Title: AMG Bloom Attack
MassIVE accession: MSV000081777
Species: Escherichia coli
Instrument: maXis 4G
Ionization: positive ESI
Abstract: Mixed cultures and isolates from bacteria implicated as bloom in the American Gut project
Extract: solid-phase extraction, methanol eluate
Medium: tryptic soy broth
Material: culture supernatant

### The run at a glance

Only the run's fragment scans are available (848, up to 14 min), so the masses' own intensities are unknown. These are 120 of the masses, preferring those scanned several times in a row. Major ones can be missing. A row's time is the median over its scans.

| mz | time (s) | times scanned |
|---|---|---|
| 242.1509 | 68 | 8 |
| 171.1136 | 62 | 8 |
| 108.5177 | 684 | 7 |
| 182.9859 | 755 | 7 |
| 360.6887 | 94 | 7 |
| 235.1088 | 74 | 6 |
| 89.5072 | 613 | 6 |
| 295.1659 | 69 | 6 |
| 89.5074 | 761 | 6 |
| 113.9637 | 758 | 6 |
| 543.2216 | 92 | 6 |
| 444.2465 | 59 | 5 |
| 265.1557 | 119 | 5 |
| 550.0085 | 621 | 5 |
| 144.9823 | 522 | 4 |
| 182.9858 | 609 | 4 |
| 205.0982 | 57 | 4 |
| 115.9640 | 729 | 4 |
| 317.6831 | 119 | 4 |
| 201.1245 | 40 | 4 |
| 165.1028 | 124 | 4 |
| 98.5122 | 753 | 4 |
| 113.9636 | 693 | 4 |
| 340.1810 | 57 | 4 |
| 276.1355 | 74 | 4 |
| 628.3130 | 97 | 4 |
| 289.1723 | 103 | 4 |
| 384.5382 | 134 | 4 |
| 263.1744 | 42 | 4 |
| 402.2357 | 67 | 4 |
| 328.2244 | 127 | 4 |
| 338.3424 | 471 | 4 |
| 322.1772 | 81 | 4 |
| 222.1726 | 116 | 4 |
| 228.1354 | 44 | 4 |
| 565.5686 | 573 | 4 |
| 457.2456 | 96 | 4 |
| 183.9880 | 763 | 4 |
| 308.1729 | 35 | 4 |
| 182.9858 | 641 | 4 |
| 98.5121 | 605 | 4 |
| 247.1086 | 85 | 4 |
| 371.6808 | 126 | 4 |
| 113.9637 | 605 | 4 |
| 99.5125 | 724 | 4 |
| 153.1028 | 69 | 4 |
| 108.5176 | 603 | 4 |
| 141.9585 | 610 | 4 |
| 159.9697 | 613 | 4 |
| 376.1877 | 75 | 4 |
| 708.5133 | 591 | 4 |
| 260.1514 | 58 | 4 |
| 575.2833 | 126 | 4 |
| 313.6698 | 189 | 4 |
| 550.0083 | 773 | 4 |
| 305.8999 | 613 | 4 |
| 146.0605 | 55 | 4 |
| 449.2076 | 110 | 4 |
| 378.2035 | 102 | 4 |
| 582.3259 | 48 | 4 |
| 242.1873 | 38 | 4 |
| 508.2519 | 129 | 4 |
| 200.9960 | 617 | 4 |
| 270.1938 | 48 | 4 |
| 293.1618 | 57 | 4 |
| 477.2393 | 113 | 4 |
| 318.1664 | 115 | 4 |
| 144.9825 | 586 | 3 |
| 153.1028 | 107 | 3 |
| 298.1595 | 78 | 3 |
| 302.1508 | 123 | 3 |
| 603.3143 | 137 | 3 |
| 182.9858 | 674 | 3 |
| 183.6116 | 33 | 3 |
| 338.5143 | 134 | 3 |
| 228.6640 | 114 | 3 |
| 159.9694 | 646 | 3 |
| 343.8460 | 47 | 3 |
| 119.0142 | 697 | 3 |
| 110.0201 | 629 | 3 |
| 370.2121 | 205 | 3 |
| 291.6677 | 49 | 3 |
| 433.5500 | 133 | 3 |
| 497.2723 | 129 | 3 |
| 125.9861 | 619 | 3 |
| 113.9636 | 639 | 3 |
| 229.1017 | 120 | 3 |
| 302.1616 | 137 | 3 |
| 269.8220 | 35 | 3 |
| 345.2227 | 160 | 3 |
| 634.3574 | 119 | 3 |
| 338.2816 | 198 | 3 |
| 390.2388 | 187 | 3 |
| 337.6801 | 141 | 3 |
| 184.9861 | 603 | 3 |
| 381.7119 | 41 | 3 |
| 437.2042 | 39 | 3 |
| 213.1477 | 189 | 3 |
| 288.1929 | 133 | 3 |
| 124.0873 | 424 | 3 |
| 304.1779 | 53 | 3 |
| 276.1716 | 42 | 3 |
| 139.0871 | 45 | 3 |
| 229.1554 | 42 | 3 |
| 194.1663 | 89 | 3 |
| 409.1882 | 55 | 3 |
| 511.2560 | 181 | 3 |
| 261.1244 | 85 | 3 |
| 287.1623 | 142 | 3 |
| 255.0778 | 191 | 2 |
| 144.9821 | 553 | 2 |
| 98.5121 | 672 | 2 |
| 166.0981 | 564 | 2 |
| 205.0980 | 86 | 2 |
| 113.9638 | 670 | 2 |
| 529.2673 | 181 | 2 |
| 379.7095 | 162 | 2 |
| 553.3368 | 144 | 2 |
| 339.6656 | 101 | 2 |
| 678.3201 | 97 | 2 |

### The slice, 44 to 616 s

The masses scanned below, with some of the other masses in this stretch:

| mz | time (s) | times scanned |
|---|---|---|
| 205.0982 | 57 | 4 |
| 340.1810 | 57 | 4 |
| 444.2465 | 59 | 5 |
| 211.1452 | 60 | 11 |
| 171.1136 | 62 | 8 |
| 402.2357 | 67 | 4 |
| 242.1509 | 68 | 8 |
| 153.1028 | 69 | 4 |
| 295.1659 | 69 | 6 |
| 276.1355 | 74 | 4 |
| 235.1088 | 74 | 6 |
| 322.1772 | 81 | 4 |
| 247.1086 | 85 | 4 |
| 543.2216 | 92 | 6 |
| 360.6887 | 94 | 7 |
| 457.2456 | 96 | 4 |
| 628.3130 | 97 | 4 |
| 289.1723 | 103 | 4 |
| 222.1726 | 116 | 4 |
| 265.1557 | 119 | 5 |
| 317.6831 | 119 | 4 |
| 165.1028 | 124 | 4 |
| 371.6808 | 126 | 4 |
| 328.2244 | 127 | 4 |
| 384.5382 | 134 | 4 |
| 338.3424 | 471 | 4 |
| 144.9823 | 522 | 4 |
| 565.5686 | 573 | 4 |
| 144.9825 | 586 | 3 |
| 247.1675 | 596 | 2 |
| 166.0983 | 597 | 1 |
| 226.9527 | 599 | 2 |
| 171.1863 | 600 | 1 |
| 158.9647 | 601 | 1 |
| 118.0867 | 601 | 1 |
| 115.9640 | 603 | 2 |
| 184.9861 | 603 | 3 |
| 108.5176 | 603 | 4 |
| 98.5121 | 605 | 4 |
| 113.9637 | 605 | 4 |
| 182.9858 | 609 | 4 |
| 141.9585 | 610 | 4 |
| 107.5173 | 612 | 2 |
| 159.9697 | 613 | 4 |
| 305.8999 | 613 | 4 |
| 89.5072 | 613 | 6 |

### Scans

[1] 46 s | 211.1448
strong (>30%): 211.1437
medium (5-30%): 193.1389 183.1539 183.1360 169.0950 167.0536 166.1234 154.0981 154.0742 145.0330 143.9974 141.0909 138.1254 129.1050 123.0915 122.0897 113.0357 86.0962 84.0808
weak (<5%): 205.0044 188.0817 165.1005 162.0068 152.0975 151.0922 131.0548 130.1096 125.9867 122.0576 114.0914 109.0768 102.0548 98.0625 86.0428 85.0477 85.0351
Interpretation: Ion formula probably C11H19N2O2+. Class: Carboxylic acids and derivatives.
Structure candidates for C11H18N2O2 [M+H]+, most likely first:
- Cyclo(proline-leucine), CC(C)CC1NC(=O)C2CCCN2C1=O, p=10%
- not listed, p=90%
Peak assignments:
- 84.0808 C5H10N+ (loss of C6H9NO2)
- 86.0962 C5H12N+ (loss of C6H7NO2)
- 102.0548 C4H8NO2+ (loss of C7H11N)
- 109.0768 C6H9N2+ (loss of C5H10O2)
- 113.0357 C4H5N2O2+ (loss of C7H14)
- 114.0914 C6H12NO+ (loss of C5H7NO)
- 123.0915 C7H11N2+ (loss of C4H8O2)
- 141.0909 C8H13O2+ (loss of C3H6N2)
- 165.1005 C9H13N2O+ (loss of C2H6O)
- 166.1234 C10H16NO+ (loss of CH3NO)
- 169.0950 C8H13N2O2+ (loss of C3H6)
- 211.1437 precursor

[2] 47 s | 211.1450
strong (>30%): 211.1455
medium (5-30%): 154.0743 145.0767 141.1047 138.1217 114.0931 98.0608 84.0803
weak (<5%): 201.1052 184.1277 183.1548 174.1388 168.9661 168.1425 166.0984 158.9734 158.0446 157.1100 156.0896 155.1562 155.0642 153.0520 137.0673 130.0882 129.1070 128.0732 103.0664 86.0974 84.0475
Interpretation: Ion formula probably C11H19N2O2+. This scan alone may not settle the call.

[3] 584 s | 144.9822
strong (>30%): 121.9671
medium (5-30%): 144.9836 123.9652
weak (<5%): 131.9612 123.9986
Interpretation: Reads as inorganic or metal-containing ion.

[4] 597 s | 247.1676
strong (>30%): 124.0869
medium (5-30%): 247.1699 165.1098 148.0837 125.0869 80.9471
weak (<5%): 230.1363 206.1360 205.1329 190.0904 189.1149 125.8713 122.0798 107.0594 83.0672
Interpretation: Ion formula probably C12H19N6+. This scan alone may not settle the call.
Peak assignments:
- 107.0594 C6H7N2+ (loss of C6H12N4)
- 124.0869 C6H10N3+ (loss of C6H9N3)

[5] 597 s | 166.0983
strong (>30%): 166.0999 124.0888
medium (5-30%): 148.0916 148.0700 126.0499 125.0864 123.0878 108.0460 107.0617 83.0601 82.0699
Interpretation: Formula candidates: C8H12N3O+, score 0.21. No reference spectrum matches.

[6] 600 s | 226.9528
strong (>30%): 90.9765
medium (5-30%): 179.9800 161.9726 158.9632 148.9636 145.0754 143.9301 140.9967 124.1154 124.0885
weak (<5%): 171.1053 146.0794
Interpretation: Reads as salt cluster ion. This scan alone may not settle the call.

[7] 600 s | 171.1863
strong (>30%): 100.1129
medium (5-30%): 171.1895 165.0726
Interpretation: Composition C10H23N2+; not identified further. This scan alone may not settle the call.
Peak assignments:
- 100.1129 C6H14N+ (loss of C4H9N)

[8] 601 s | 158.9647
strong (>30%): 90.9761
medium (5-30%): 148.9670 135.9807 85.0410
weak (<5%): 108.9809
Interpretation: Reads as salt cluster ion. This scan alone may not settle the call.

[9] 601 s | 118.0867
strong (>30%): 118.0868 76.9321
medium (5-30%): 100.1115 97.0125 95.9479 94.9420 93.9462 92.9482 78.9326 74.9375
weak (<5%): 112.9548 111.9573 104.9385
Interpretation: Composition C5H12NO2+; not identified further. This scan alone may not settle the call.

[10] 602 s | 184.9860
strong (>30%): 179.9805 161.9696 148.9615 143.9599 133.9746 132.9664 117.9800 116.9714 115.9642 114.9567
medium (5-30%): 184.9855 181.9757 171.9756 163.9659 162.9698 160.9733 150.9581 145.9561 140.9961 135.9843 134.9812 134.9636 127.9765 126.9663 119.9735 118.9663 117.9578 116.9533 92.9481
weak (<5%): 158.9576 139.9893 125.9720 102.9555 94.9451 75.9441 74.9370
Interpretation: Reads as inorganic or metal-containing ion.

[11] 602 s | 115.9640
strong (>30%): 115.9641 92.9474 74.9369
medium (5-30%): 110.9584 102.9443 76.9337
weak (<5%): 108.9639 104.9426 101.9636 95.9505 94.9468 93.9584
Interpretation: Reads as inorganic or metal-containing ion.

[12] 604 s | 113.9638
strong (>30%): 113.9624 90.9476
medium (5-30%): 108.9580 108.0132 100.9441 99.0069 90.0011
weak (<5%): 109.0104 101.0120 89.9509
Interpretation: Reads as inorganic or metal-containing ion.

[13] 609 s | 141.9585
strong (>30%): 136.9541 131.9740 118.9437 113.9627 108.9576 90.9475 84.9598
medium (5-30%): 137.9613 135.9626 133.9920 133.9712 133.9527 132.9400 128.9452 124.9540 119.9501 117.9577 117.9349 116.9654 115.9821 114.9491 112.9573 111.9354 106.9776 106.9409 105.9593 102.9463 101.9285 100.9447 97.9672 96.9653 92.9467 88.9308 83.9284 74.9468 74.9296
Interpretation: Reads as inorganic or metal-containing ion. This scan alone may not settle the call.

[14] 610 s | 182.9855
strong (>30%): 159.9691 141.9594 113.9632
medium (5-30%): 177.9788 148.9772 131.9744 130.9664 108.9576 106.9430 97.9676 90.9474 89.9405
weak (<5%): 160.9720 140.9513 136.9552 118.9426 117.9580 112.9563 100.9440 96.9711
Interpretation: Reads as inorganic or metal-containing ion.

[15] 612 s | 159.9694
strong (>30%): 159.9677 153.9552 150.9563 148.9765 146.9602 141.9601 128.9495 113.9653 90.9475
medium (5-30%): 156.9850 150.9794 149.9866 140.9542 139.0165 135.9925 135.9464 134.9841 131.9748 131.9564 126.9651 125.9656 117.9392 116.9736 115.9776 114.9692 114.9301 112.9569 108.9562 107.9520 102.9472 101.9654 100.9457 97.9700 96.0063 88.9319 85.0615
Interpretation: Reads as inorganic or metal-containing ion. This scan alone may not settle the call.

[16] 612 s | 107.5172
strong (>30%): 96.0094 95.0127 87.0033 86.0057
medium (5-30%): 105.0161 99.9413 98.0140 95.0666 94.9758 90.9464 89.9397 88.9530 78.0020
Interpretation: No confident formula. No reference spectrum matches.

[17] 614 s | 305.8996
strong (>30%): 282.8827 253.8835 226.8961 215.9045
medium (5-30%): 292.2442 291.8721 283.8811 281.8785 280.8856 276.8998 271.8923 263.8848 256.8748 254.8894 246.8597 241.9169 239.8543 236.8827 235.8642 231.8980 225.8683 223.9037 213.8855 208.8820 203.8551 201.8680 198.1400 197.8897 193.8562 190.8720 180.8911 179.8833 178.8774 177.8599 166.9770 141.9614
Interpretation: Reads as inorganic or metal-containing ion.

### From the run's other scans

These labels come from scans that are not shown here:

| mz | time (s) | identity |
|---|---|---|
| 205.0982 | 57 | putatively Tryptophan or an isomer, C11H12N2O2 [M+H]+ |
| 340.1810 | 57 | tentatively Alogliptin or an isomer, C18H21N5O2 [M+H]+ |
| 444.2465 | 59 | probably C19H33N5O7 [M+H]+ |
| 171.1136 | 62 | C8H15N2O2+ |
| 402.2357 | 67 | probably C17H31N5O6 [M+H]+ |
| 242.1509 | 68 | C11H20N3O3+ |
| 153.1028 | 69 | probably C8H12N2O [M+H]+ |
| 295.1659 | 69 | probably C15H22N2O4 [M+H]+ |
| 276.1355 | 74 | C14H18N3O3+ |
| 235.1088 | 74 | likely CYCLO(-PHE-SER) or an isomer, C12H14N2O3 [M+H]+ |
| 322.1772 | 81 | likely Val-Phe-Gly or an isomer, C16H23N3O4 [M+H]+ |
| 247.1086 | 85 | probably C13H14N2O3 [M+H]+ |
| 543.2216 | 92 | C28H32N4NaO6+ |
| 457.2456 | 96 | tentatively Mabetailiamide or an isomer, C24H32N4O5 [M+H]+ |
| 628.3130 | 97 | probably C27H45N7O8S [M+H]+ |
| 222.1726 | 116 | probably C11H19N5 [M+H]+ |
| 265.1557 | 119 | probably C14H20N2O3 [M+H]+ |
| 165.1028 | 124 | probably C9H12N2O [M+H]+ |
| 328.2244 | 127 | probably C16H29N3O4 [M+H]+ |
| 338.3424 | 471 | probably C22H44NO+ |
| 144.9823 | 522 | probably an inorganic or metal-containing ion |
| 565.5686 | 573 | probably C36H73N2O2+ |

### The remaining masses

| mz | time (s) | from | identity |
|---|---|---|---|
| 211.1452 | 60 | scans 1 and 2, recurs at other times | tentatively C11H19N2O2+ (perhaps background, or a peak's tail) |
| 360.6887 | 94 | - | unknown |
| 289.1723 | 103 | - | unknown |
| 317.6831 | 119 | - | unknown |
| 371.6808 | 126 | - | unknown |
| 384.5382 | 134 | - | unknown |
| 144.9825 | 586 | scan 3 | probably an inorganic or metal-containing ion |
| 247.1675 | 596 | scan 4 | tentatively C12H19N6+ |
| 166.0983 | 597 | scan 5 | unknown |
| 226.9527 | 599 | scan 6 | probably a salt cluster ion |
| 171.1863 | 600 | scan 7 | probably C10H23N2+ |
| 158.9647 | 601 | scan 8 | probably a salt cluster ion |
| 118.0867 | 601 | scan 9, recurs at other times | probably C5H12NO2+ (perhaps background, or a peak's tail) |
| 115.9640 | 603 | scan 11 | probably an inorganic or metal-containing ion |
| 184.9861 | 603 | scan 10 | probably an inorganic or metal-containing ion |
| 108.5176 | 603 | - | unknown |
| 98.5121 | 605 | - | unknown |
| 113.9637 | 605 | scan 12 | probably an inorganic or metal-containing ion |
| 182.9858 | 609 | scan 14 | probably an inorganic or metal-containing ion |
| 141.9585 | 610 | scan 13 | probably an inorganic or metal-containing ion |
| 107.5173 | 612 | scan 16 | unknown |
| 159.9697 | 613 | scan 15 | probably an inorganic or metal-containing ion |
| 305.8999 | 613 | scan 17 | probably an inorganic or metal-containing ion |
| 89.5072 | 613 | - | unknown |